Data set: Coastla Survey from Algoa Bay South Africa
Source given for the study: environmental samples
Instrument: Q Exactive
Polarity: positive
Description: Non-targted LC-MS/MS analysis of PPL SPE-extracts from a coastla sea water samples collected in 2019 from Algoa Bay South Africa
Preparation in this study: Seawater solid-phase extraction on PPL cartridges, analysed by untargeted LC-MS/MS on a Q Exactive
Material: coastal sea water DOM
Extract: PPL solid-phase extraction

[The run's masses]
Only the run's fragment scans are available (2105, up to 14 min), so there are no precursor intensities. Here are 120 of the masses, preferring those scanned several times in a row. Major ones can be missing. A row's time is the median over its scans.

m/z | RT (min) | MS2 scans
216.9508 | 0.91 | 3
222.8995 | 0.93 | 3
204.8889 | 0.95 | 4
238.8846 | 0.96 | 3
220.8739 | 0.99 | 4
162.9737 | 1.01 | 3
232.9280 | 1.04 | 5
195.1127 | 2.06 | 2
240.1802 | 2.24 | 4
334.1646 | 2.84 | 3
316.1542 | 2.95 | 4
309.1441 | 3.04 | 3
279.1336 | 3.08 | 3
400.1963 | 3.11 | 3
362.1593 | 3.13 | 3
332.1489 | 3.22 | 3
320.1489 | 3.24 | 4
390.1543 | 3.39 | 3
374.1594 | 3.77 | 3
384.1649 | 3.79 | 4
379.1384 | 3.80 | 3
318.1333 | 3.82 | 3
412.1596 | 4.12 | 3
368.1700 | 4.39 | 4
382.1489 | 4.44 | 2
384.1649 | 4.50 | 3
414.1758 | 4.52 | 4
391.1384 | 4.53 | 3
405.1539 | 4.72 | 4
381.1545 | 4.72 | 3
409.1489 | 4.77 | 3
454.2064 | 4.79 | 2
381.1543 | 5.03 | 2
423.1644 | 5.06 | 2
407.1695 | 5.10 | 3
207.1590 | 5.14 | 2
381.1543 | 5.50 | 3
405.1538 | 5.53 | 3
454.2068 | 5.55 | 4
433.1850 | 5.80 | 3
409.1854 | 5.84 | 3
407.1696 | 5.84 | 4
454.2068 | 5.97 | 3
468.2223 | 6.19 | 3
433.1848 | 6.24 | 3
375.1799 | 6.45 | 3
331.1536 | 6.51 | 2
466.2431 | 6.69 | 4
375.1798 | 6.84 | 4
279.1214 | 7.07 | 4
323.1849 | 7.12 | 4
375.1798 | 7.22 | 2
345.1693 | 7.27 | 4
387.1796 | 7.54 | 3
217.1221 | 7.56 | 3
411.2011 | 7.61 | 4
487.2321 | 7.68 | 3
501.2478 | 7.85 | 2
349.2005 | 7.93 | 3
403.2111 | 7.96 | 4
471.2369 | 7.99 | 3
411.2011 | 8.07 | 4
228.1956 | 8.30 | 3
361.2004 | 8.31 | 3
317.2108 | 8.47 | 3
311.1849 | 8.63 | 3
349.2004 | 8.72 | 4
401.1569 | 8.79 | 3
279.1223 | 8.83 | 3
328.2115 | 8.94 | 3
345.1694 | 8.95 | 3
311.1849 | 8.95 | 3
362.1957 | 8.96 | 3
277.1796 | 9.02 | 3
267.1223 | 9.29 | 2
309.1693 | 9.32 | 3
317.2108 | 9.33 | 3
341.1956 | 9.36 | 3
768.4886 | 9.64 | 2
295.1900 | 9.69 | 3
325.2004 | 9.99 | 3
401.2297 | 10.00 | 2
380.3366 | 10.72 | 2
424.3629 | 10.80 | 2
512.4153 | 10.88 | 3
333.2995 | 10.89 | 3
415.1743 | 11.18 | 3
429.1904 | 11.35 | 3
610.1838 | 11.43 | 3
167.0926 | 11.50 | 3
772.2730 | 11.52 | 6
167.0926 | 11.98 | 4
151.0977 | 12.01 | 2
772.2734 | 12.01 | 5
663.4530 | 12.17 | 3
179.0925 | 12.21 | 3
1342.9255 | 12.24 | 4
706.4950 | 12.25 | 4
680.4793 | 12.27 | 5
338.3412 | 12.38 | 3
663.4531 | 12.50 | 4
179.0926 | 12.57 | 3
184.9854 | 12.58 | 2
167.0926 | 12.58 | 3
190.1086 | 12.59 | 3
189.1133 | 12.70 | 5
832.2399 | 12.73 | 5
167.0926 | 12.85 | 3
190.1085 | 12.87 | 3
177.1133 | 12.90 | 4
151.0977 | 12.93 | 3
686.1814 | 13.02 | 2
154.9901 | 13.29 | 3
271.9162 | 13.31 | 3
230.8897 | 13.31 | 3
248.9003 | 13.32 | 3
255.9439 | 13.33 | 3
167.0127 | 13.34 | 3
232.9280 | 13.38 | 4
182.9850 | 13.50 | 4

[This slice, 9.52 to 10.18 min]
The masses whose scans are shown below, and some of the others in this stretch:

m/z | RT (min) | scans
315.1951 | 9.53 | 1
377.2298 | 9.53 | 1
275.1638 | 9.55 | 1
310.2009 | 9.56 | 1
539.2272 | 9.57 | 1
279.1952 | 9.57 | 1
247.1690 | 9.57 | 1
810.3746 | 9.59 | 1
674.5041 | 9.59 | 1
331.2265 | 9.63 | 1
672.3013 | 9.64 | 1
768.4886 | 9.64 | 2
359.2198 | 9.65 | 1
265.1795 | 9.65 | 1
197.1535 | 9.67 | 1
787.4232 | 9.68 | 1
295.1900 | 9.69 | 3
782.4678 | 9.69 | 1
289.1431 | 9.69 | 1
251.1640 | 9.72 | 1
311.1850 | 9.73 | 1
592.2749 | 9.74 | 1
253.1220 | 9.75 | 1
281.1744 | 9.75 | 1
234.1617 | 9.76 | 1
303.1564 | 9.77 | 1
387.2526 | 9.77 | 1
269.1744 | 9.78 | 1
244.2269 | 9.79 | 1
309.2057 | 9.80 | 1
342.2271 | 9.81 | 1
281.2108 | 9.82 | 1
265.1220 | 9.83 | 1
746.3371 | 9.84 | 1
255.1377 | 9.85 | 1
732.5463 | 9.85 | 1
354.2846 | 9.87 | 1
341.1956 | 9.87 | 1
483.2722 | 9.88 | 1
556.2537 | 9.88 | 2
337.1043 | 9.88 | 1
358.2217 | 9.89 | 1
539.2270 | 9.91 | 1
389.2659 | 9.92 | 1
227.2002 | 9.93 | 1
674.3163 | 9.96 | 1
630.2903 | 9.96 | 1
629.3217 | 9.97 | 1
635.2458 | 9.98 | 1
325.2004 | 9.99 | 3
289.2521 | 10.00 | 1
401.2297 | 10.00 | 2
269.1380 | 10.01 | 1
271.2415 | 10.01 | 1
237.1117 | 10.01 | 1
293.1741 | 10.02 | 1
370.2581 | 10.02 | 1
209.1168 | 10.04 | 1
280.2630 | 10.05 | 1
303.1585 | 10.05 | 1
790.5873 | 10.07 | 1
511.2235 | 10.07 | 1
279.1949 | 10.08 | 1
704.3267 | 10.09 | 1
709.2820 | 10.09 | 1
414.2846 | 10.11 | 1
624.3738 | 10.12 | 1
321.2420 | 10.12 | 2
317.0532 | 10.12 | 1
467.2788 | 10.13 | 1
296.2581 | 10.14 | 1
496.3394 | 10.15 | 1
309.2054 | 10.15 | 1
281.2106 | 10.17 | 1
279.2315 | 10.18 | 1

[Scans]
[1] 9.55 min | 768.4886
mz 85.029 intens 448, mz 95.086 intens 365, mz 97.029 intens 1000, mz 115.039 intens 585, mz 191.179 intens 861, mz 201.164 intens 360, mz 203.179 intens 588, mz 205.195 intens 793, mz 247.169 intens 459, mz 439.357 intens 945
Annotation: Level 3: related to the [M+NH4]+ ion of Zingibroside R1, CC1(C)CCC2(C(=O)O)CCC3(C)C(=CCC4C5(C)CCC(OC6OC(C(=O)O)C(O)C(O)C6OC6OC(CO)C(O)C(O)C6O)C(C)(C)C5CCC43C)C2C1, with -CO2 (-43.9898 Da). Ion C41H70NO12+, neutral C41H66O12. Probably a carboxyl group missing; the site is not known. The scaffold is a hypothesis.
Assigned peaks: 439.357 = C30H47O2+ | 247.169 = C16H23O2+ | 205.195 = C15H25+ | 203.179 = C15H23+ | 201.164 = C15H21+ | 191.179 = C14H23+ | 115.039 = C5H7O3+ | 97.029 = C5H5O2+ | 95.086 = C7H11+ | 85.029 = C4H5O2+

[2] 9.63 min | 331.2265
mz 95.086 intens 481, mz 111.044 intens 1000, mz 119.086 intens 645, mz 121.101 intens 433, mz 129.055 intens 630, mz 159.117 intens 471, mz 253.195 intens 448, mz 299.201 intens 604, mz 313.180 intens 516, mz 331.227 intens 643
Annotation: The ion is C21H31O3+. Confidence 1.00.
Assigned peaks: 331.227 = C21H31O3+ precursor | 299.201 = C20H27O2+ (CH4O lost) | 253.195 = C19H25+ (C2H6O3 lost) | 159.117 = C12H15+ (C9H16O3 lost) | 129.055 = C6H9O3+ | 121.101 = C9H13+ | 119.086 = C9H11+ | 111.044 = C6H7O2+ | 95.086 = C7H11+

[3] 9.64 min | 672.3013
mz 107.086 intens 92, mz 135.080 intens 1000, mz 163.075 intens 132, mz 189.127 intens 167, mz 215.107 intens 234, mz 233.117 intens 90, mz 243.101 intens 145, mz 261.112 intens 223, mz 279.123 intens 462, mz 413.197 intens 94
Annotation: Small ions: 107.086 C8H11+. Formula candidates: C35H46NO12+, score 0.41.

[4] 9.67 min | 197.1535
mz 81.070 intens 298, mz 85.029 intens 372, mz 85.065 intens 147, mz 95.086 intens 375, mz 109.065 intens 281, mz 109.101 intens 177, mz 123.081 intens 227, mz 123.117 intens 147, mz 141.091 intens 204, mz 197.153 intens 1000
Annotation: The ion is C12H21O2+. Confidence 1.00.
Assigned peaks: 197.153 = C12H21O2+ precursor | 141.091 = C8H13O2+ (C4H8 lost) | 123.117 = C9H15+ (C3H6O2 lost) | 123.081 = C8H11O+ (C4H10O lost) | 109.101 = C8H13+ (C4H8O2 lost) | 109.065 = C7H9O+ (C5H12O lost) | 95.086 = C7H11+ (C5H10O2 lost) | 85.065 = C5H9O+ (C7H12O lost) | 85.029 = C4H5O2+ (C8H16 lost) | 81.070 = C6H9+ (C6H12O2 lost)

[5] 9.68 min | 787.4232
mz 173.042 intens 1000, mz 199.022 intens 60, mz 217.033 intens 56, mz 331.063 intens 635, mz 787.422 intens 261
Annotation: Likely Momordin Ic, CC1(C)CCC2(C(=O)O)CCC3(C)C(=CCC4C5(C)CCC(OC6OC(C(=O)O)C(O)C(OC7OCC(O)C(O)C7O)C6O)C(C)(C)C5CCC43C)C2C1 or a close isomer (C41H64O13, [M+Na]+). Confidence 0.89.
Structure candidates for C41H64O13 [M+Na]+, most likely first: Momordin Ic, CC1(C)CCC2(C(=O)O)CCC3(C)C(=CCC4C5(C)CCC(OC6OC(C(=O)O)C(O)C(OC7OCC(O)C(O)C7O)C6O)C(C)(C)C5CCC43C)C2C1 (0.49) | Narcissiflorine, CC1(C)CCC2(C(=O)O)CCC3(C)C(=CCC4C5(C)CCC(OC6OC(C(=O)O)C(OC7OC(CO)C(O)C7O)C(O)C6O)C(C)(C)C5CCC43C)C2C1 (0.26) | something else (0.25)
Assigned peaks: 787.422 = C41H64NaO13+ precursor | 331.063 = C11H16NaO10+ | 217.033 = C6H10NaO7+ | 199.022 = C6H8NaO6+ | 173.042 = C5H10NaO5+

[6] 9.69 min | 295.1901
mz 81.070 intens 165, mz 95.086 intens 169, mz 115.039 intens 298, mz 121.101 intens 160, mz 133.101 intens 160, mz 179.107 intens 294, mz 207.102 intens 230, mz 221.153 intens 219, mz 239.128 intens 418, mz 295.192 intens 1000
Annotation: The ion is C17H27O4+. Confidence 1.00.
Assigned peaks: 295.192 = C17H27O4+ precursor | 239.128 = C13H19O4+ (C4H8 lost) | 221.153 = C14H21O2+ (C3H6O2 lost) | 207.102 = C12H15O3+ (C5H12O lost) | 179.107 = C11H15O2+ (C6H12O2 lost) | 133.101 = C10H13+ (C7H14O4 lost) | 121.101 = C9H13+ (C8H14O4 lost) | 115.039 = C5H7O3+ (C12H20O lost) | 95.086 = C7H11+ | 81.070 = C6H9+

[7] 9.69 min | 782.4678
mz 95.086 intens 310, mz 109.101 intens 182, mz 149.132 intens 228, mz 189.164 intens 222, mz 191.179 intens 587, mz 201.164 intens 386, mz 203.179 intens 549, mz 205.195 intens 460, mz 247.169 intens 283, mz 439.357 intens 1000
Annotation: Comes out with scan 5, and the two masses fit one molecule, C41H64O13, as [M+Na]+ there and [M+NH4]+ here. That would make the ion C41H68NO13+.
Assigned peaks: 439.357 = C30H47O2+ | 247.169 = C16H23O2+ | 205.195 = C15H25+ | 203.179 = C15H23+ | 201.164 = C15H21+ | 191.179 = C14H23+ | 189.164 = C14H21+ | 149.132 = C11H17+ | 109.101 = C8H13+ | 95.086 = C7H11+

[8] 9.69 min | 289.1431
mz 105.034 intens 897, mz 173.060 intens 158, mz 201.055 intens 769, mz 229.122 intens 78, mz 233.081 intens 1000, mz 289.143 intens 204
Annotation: The ion is C17H21O4+. Confidence 0.99.
Assigned peaks: 289.143 = C17H21O4+ precursor | 233.081 = C13H13O4+ (C4H8 lost) | 229.122 = C15H17O2+ (C2H4O2 lost) | 201.055 = C12H9O3+ (C5H12O lost) | 173.060 = C11H9O2+ (C6H12O2 lost) | 105.034 = C7H5O+ (C10H16O3 lost)

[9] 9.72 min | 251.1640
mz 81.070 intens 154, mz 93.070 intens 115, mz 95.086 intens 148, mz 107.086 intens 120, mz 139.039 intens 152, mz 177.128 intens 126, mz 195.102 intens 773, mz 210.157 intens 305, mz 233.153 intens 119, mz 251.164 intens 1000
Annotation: C15H23O3+; most likely C15H22O3 as [M+H]+. No structure assigned. Confidence 0.93.
Assigned peaks: 251.164 = C15H23O3+ precursor | 233.153 = C15H21O2+ (H2O lost) | 195.102 = C11H15O3+ (C4H8 lost) | 177.128 = C12H17O+ (C3H6O2 lost) | 139.039 = C7H7O3+ (C8H16 lost) | 107.086 = C8H11+ (C7H12O3 lost) | 95.086 = C7H11+ (C8H12O3 lost) | 93.070 = C7H9+ (C8H14O3 lost) | 81.070 = C6H9+ (C9H14O3 lost)

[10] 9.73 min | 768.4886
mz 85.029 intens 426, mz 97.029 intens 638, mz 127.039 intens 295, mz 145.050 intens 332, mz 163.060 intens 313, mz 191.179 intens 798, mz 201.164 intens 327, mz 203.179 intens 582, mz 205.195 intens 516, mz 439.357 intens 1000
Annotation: Level 3: related to the [M+NH4]+ ion of Zingibroside R1, CC1(C)CCC2(C(=O)O)CCC3(C)C(=CCC4C5(C)CCC(OC6OC(C(=O)O)C(O)C(O)C6OC6OC(CO)C(O)C(O)C6O)C(C)(C)C5CCC43C)C2C1, with -CO2 (-43.9898 Da). Ion C41H70NO12+, neutral C41H66O12. Reads as a carboxyl group missing. The link is tentative.
Assigned peaks: 439.357 = C30H47O2+ | 205.195 = C15H25+ | 203.179 = C15H23+ | 201.164 = C15H21+ | 191.179 = C14H23+ | 163.060 = C6H11O5+ | 145.050 = C6H9O4+ | 127.039 = C6H7O3+ | 97.029 = C5H5O2+ | 85.029 = C4H5O2+

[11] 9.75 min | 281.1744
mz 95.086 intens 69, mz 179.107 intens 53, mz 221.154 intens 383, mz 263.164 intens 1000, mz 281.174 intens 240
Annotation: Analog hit: a known compound | CC(C(=O)O)=C1CCC2(C)CCC(O)C(C)C2C1=O | [M+H]+ | delta +14.0157 | +CH2. That gives C16H24O4 ([M+H]+). The formula is firmer than the structure.
Assigned peaks: 281.174 = C16H25O4+ precursor | 263.164 = C16H23O3+ (H2O lost) | 221.154 = C14H21O2+ (C2H4O2 lost) | 95.086 = C7H11+ (C9H14O4 lost)

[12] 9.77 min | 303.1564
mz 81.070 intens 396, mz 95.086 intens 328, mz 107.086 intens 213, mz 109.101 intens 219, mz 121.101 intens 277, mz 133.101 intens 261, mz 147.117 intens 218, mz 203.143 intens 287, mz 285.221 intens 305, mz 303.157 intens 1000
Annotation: Elutes with scan 11, and the two masses fit one molecule, C16H24O4, as [M+H]+ there and [M+Na]+ here. So this ion is probably C16H24NaO4+.
Assigned peaks: 303.157 = C16H24NaO4+ precursor | 203.143 = C14H19O+ (C2H5NaO3 lost) | 147.117 = C11H15+ (C5H9NaO4 lost) | 133.101 = C10H13+ (C6H11NaO4 lost) | 121.101 = C9H13+ (C7H11NaO4 lost) | 109.101 = C8H13+ (C8H11NaO4 lost) | 107.086 = C8H11+ (C8H13NaO4 lost) | 95.086 = C7H11+ | 81.070 = C6H9+

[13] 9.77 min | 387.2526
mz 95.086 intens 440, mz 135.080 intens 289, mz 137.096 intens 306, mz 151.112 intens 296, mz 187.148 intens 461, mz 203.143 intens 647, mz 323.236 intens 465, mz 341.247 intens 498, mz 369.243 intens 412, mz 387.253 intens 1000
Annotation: The ion is C24H35O4+. Confidence 1.00. Class: Steroids and steroid derivatives.
Assigned peaks: 387.253 = C24H35O4+ precursor | 369.243 = C24H33O3+ (H2O lost) | 341.247 = C23H33O2+ (CH2O2 lost) | 323.236 = C23H31O+ (CH2O2 + H2O lost) | 203.143 = C14H19O+ (C10H16O3 lost) | 187.148 = C14H19+ | 151.112 = C10H15O+ | 137.096 = C9H13O+ | 95.086 = C7H11+

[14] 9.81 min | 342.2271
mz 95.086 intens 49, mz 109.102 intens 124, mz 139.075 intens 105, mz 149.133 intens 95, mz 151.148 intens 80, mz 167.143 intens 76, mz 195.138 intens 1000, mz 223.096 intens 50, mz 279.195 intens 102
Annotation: The ion is C18H32NO5+. Confidence 0.98.
Assigned peaks: 279.195 = C17H27O3+ (CH5NO2 lost) | 195.138 = C12H19O2+ (C6H13NO3 lost) | 167.143 = C11H19O+ (C7H13NO4 lost) | 151.148 = C11H19+ (C7H13NO5 lost) | 149.133 = C11H17+ (C7H15NO5 lost) | 139.075 = C8H11O2+ | 109.102 = C8H13+ | 95.086 = C7H11+

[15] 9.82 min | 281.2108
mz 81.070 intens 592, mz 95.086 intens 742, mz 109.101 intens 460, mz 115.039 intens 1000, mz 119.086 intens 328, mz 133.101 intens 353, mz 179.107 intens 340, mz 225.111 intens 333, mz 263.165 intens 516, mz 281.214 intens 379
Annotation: The ion is C17H29O3+. Confidence 0.97.
Assigned peaks: 281.214 = C17H29O3+ precursor | 179.107 = C11H15O2+ (C6H14O lost) | 133.101 = C10H13+ (C7H16O3 lost) | 119.086 = C9H11+ (C8H18O3 lost) | 115.039 = C5H7O3+ (C12H22 lost) | 109.101 = C8H13+ (C9H16O3 lost) | 95.086 = C7H11+ (C10H18O3 lost) | 81.070 = C6H9+

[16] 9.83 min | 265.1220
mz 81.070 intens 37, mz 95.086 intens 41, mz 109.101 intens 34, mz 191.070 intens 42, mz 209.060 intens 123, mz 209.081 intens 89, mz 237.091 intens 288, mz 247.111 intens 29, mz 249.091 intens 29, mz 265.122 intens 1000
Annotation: The ion is C18H17O2+. Confidence 0.99.
Assigned peaks: 265.122 = C18H17O2+ precursor | 249.091 = C17H13O2+ (CH4 lost) | 237.091 = C16H13O2+ (C2H4 lost) | 209.060 = C14H9O2+ (C4H8 lost) | 95.086 = C7H11+ (C11H6O2 lost) | 81.070 = C6H9+ (C12H8O2 lost)

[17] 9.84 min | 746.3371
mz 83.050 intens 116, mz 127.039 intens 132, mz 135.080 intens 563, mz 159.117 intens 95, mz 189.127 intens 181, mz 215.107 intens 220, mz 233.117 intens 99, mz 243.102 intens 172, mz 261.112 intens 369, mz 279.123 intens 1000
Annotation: Small ions: 159.117 C12H15+, 127.039 C6H7O3+, 83.050 C5H7O+. Formula candidates: C38H52NO14+, score 0.45.

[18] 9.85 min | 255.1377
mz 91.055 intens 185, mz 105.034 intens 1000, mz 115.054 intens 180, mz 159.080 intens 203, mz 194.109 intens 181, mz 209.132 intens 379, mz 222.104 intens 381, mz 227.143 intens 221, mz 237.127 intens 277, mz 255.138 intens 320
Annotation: The ion is C17H19O2+. Confidence 1.00.
Assigned peaks: 255.138 = C17H19O2+ precursor | 237.127 = C17H17O+ (H2O lost) | 227.143 = C16H19O+ (CO lost) | 222.104 = C16H14O+• | 209.132 = C16H17+ (CH2O2 lost) | 194.109 = C15H14+• | 159.080 = C11H11O+ (C6H8O lost) | 115.054 = C9H7+ (C8H12O2 lost) | 105.034 = C7H5O+ (C10H14O lost) | 91.055 = C7H7+ (C10H12O2 lost)

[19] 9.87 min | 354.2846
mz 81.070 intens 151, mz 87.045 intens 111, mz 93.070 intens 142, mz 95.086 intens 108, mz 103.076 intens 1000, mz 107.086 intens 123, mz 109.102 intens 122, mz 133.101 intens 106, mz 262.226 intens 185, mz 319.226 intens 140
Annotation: Small ions: 133.101 C10H13+, 109.102 C8H13+, 107.086 C8H11+, 103.076 C5H11O2+, 95.086 C7H11+, 93.070 C7H9+, 87.045 C4H7O2+, 81.070 C6H9+.

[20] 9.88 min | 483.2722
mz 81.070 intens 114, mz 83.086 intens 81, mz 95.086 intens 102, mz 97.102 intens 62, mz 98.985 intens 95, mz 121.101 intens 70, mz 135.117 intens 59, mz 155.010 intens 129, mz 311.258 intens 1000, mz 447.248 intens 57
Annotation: C22H44O9P+; most likely C22H43O9P as [M+H]+. No structure assigned. Confidence 0.97. Class: Glycerophospholipids.
Assigned peaks: 311.258 = C19H35O3+ (C3H9O6P lost) | 155.010 = C3H8O5P+ | 135.117 = C10H15+ | 121.101 = C9H13+ | 98.985 = H4O4P+ | 97.102 = C7H13+ | 95.086 = C7H11+ | 83.086 = C6H11+ | 81.070 = C6H9+

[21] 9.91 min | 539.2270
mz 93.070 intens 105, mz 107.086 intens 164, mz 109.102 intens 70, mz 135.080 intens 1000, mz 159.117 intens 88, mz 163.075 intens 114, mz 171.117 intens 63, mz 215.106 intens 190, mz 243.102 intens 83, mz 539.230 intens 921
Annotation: Formula candidates: C30H35O9+, score 0.85. Under C30H35O9+: assigned ions: 243.102 C15H15O3+, 171.117 C13H15+, 163.075 C10H11O2+, 159.117 C12H15+, 109.102 C8H13+, 107.086 C8H11+, 93.070 C7H9+.

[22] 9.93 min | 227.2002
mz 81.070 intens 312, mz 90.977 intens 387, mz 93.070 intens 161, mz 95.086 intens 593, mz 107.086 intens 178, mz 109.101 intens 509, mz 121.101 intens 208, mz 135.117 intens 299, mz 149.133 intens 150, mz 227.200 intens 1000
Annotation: C14H27O2+; most likely C14H26O2 as [M+H]+. No structure assigned. Confidence 0.96.
Assigned peaks: 227.200 = C14H27O2+ precursor | 149.133 = C11H17+ | 121.101 = C9H13+ | 109.101 = C8H13+ (C6H14O2 lost) | 107.086 = C8H11+ | 95.086 = C7H11+ (C7H16O2 lost) | 93.070 = C7H9+ | 81.070 = C6H9+ (C8H18O2 lost)

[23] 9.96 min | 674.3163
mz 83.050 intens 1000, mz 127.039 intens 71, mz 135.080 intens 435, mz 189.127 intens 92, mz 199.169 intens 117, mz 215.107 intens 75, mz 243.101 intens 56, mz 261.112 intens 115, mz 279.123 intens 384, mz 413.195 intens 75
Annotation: C35H48NO12+; most likely C35H44O12 as [M+NH4]+. No structure assigned. Confidence 0.97. Class: Prenol lipids.
Assigned peaks: 279.123 = C15H19O5+ | 261.112 = C15H17O4+ | 243.101 = C15H15O3+ | 215.107 = C14H15O2+ | 199.169 = C12H23O2+ | 189.127 = C13H17O+ | 127.039 = C6H7O3+ | 83.050 = C5H7O+

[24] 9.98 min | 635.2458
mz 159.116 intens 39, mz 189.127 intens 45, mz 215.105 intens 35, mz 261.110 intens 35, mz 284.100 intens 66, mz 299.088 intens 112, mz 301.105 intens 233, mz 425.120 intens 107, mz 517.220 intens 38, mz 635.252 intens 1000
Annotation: Unassigned.

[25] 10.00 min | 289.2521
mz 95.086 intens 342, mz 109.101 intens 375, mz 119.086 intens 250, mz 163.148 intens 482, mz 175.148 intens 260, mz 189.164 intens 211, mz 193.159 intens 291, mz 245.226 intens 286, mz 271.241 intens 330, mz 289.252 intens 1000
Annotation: The ion is C20H33O+. Confidence 1.00.
Assigned peaks: 289.252 = C20H33O+ precursor | 245.226 = C18H29+ (C2H4O lost) | 193.159 = C13H21O+ (C7H12 lost) | 189.164 = C14H21+ (C6H12O lost) | 175.148 = C13H19+ (C7H14O lost) | 163.148 = C12H19+ (C8H14O lost) | 119.086 = C9H11+ (C11H22O lost) | 109.101 = C8H13+ (C12H20O lost) | 95.086 = C7H11+ (C13H22O lost)

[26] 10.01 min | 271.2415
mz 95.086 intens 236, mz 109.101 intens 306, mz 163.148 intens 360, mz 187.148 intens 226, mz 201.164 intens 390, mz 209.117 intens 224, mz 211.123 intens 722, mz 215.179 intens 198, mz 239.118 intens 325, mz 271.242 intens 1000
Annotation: The ion is C20H31+. Confidence 1.00.
Assigned peaks: 271.242 = C20H31+ precursor | 215.179 = C16H23+ (C4H8 lost) | 201.164 = C15H21+ (C5H10 lost) | 187.148 = C14H19+ (C6H12 lost) | 163.148 = C12H19+ (C8H12 lost) | 109.101 = C8H13+ (C12H18 lost) | 95.086 = C7H11+ (C13H20 lost)

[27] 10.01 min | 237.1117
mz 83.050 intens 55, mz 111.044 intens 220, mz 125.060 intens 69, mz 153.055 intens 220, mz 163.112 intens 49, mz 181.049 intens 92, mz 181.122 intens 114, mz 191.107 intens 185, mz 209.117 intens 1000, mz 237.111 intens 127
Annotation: The ion is C13H17O4+. Confidence 0.99.
Assigned peaks: 237.111 = C13H17O4+ precursor | 209.117 = C12H17O3+ (CO lost) | 191.107 = C12H15O2+ (CH2O2 lost) | 181.122 = C11H17O2+ (C2O2 lost) | 181.049 = C9H9O4+ (C4H8 lost) | 163.112 = C11H15O+ (C2H2O3 lost) | 153.055 = C8H9O3+ (C5H8O lost) | 125.060 = C7H9O2+ (C6H8O2 lost) | 111.044 = C6H7O2+ (C7H10O2 lost) | 83.050 = C5H7O+ (C8H10O3 lost)

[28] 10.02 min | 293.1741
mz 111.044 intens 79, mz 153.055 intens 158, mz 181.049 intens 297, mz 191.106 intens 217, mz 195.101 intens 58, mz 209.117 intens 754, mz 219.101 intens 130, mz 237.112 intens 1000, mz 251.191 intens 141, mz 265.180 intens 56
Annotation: The ion is C17H25O4+. Confidence 0.99.
Assigned peaks: 265.180 = C16H25O3+ (CO lost) | 237.112 = C13H17O4+ (C4H8 lost) | 219.101 = C13H15O3+ (C4H10O lost) | 209.117 = C12H17O3+ (C5H8O lost) | 195.101 = C11H15O3+ (C6H10O lost) | 191.106 = C12H15O2+ (C5H10O2 lost) | 181.049 = C9H9O4+ (C8H16 lost) | 153.055 = C8H9O3+ (C9H16O lost) | 111.044 = C6H7O2+ (C11H18O2 lost)

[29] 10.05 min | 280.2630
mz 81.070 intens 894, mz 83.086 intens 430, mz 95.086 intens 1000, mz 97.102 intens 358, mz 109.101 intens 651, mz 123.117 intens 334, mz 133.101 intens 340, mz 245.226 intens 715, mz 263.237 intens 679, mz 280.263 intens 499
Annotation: The ion is C18H34NO+. Confidence 0.99.
Assigned peaks: 280.263 = C18H34NO+ precursor | 263.237 = C18H31O+ (NH3 lost) | 245.226 = C18H29+ (H2O + NH3 lost) | 133.101 = C10H13+ | 123.117 = C9H15+ (C9H19NO lost) | 109.101 = C8H13+ (C10H21NO lost) | 97.102 = C7H13+ (C11H21NO lost) | 95.086 = C7H11+ (C11H23NO lost) | 83.086 = C6H11+ (C12H23NO lost) | 81.070 = C6H9+ (C12H25NO lost)

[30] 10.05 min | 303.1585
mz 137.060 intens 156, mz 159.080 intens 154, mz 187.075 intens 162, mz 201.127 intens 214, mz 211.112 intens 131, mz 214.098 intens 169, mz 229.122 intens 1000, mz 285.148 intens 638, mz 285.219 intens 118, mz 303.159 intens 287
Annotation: The ion is C18H23O4+. Confidence 1.00.
Assigned peaks: 303.159 = C18H23O4+ precursor | 285.148 = C18H21O3+ (H2O lost) | 229.122 = C15H17O2+ (C3H6O2 lost) | 214.098 = C14H14O2+• | 211.112 = C15H15O+ (C3H8O3 lost) | 201.127 = C14H17O+ (C4H6O3 lost) | 187.075 = C12H11O2+ (C6H12O2 lost) | 159.080 = C11H11O+ (C7H12O3 lost) | 137.060 = C8H9O2+ (C10H14O2 lost)

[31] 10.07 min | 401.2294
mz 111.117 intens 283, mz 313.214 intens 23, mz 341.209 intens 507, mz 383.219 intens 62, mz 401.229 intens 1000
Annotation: C22H34NaO5+; most likely C22H34O5 as [M+Na]+. No structure assigned. Confidence 0.94.
Assigned peaks: 401.229 = C22H34NaO5+ precursor | 383.219 = C22H32NaO4+ (H2O lost) | 341.209 = C20H30NaO3+ (C2H4O2 lost) | 313.214 = C19H30NaO2+ (C3H4O3 lost) | 111.117 = C8H15+

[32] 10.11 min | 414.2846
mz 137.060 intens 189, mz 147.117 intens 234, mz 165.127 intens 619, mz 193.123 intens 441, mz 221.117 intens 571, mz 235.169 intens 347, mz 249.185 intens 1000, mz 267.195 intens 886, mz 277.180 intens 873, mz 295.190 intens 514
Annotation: C22H40NO6+; most likely C22H36O6 as [M+NH4]+. No structure assigned. Confidence 0.93.
Assigned peaks: 295.190 = C17H27O4+ (C5H13NO2 lost) | 267.195 = C16H27O3+ (C6H13NO3 lost) | 249.185 = C16H25O2+ (C6H15NO4 lost) | 235.169 = C15H23O2+ (C7H17NO4 lost) | 221.117 = C13H17O3+ | 193.123 = C12H17O2+ | 165.127 = C11H17O+ | 147.117 = C11H15+ | 137.060 = C8H9O2+

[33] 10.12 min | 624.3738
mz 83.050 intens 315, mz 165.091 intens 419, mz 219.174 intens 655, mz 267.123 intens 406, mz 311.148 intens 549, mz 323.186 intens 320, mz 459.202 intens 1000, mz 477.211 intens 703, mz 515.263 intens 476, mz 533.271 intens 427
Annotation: C33H54NO10+; most likely C33H50O10 as [M+NH4]+. No structure assigned. Confidence 0.90.
Assigned peaks: 323.186 = C18H27O5+ | 267.123 = C14H19O5+ | 219.174 = C15H23O+ | 165.091 = C10H13O2+ | 83.050 = C5H7O+

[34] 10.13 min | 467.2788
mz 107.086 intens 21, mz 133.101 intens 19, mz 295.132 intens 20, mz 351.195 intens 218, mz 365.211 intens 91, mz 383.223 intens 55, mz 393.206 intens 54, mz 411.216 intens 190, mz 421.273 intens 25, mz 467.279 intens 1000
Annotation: The ion is C29H39O5+. Confidence 0.90.
Assigned peaks: 467.279 = C29H39O5+ precursor | 421.273 = C28H37O3+ (CH2O2 lost) | 411.216 = C25H31O5+ (C4H8 lost) | 393.206 = C25H29O4+ (C4H10O lost) | 383.223 = C24H31O4+ (C5H8O lost) | 365.211 = C24H29O3+ (C5H10O2 lost) | 351.195 = C23H27O3+ (C6H12O2 lost) | 133.101 = C10H13+ | 107.086 = C8H11+

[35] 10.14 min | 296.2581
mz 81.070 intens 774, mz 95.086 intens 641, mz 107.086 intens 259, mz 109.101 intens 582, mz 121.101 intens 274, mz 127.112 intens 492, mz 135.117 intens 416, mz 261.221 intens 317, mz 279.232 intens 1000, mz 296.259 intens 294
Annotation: The ion is C18H34NO2+. Confidence 1.00. Class: Fatty Acyls.
Assigned peaks: 296.259 = C18H34NO2+ precursor | 279.232 = C18H31O2+ (NH3 lost) | 261.221 = C18H29O+ (H2O + NH3 lost) | 135.117 = C10H15+ (C8H19NO2 lost) | 127.112 = C8H15O+ (C10H19NO lost) | 121.101 = C9H13+ (C9H21NO2 lost) | 109.101 = C8H13+ (C10H21NO2 lost) | 107.086 = C8H11+ (C10H23NO2 lost) | 95.086 = C7H11+ | 81.070 = C6H9+

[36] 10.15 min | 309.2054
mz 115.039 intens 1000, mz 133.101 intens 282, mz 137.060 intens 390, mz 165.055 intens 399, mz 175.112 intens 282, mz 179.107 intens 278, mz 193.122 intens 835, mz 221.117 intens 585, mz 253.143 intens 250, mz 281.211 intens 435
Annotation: The ion is C18H29O4+. Confidence 1.00.
Assigned peaks: 281.211 = C17H29O3+ (CO lost) | 253.143 = C14H21O4+ (C4H8 lost) | 221.117 = C13H17O3+ (C5H12O lost) | 193.122 = C12H17O2+ (C6H12O2 lost) | 179.107 = C11H15O2+ (C7H14O2 lost) | 175.112 = C12H15O+ (C6H14O3 lost) | 165.055 = C9H9O3+ (C9H20O lost) | 137.060 = C8H9O2+ (C10H20O2 lost) | 133.101 = C10H13+ (C8H16O4 lost) | 115.039 = C5H7O3+ (C13H22O lost)

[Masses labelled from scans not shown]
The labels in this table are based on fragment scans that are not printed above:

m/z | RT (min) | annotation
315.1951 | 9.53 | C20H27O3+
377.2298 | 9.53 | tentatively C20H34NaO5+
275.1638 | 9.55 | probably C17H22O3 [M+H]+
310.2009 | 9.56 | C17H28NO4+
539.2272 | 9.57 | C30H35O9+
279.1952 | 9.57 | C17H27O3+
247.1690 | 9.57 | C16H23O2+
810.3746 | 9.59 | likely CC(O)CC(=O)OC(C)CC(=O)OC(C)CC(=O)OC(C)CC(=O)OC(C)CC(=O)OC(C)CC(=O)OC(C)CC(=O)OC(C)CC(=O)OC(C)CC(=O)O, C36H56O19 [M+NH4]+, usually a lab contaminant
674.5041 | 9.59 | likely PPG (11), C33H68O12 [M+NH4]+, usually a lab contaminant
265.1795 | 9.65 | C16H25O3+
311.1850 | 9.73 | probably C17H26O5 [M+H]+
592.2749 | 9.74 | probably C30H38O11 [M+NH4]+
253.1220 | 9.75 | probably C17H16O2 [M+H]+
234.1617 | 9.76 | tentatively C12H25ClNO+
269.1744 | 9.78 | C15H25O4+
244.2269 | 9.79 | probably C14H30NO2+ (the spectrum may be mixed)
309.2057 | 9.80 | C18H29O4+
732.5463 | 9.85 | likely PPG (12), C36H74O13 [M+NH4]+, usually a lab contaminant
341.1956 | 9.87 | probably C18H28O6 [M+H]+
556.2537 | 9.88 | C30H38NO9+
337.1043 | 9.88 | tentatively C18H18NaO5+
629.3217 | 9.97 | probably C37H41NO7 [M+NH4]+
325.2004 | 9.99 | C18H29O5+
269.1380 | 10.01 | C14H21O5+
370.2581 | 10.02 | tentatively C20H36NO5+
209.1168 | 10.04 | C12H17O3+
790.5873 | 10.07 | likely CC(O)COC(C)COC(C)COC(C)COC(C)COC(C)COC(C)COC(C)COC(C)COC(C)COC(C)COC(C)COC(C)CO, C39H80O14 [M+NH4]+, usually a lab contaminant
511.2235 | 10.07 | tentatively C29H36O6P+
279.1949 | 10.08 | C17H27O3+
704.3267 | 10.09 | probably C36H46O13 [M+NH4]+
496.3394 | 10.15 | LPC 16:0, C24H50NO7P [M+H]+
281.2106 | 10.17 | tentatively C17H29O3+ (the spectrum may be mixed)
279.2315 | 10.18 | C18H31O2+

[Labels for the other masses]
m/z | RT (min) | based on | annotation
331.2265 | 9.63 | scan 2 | C21H31O3+
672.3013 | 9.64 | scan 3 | unassigned
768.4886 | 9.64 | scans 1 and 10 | probably C41H66O12 [M+NH4]+
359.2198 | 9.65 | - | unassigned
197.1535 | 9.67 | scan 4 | C12H21O2+
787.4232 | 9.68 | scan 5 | likely Momordin Ic or an isomer, C41H64O13 [M+Na]+
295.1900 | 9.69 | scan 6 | C17H27O4+
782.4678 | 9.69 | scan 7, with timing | probably [M+NH4]+ of the molecule that gives 787.4232 (likely Momordin Ic or an isomer)
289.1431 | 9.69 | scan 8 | C17H21O4+
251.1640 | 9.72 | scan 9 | probably C15H22O3 [M+H]+
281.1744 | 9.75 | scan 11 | probably C16H24O4 [M+H]+
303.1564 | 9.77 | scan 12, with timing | probably [M+Na]+ of the molecule that gives 281.1744 (C16H24O4)
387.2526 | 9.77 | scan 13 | C24H35O4+
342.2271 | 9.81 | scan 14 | C18H32NO5+
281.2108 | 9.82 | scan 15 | C17H29O3+
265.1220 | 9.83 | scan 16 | C18H17O2+
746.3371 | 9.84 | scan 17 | unassigned
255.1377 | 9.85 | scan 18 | C17H19O2+
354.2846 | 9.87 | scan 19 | unassigned
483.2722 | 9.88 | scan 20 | probably C22H43O9P [M+H]+
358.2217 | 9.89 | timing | probably [M+NH4]+ of the molecule that gives 341.1956 (C18H28O6)
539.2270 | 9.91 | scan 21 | unassigned
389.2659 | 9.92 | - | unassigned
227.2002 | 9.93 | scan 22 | probably C14H26O2 [M+H]+
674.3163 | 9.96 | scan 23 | probably C35H44O12 [M+NH4]+
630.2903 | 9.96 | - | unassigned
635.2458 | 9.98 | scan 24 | unassigned
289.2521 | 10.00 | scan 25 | C20H33O+
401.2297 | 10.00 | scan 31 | probably C22H34O5 [M+Na]+
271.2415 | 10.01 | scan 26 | C20H31+
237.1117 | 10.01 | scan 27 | C13H17O4+
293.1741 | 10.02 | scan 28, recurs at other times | C17H25O4+ (perhaps background, or a peak's tail)
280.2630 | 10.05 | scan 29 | C18H34NO+
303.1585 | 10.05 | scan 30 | C18H23O4+
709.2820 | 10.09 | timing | probably [M+Na]+ of the molecule that gives 704.3267 (C36H46O13)
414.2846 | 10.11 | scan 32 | probably C22H36O6 [M+NH4]+
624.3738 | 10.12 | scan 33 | probably C33H50O10 [M+NH4]+
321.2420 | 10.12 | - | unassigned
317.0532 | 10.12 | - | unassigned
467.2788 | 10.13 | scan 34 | C29H39O5+
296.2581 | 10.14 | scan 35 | C18H34NO2+
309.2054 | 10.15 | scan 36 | C18H29O4+

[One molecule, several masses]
- At 9.68 min, 2 masses probably come from one molecule, likely Momordin Ic or an isomer (C41H64O13): 787.4232 [M+Na]+ and 782.4678 [M+NH4]+.
- At 9.75 min, 2 masses probably come from one molecule, C16H24O4: 281.1744 [M+H]+ and 303.1564 [M+Na]+.
- At 9.87 min, 2 masses probably come from one molecule, C18H28O6: 341.1956 [M+H]+ and 358.2217 [M+NH4]+.
- At 10.09 min, 2 masses probably come from one molecule, C36H46O13: 704.3267 [M+NH4]+ and 709.2820 [M+Na]+.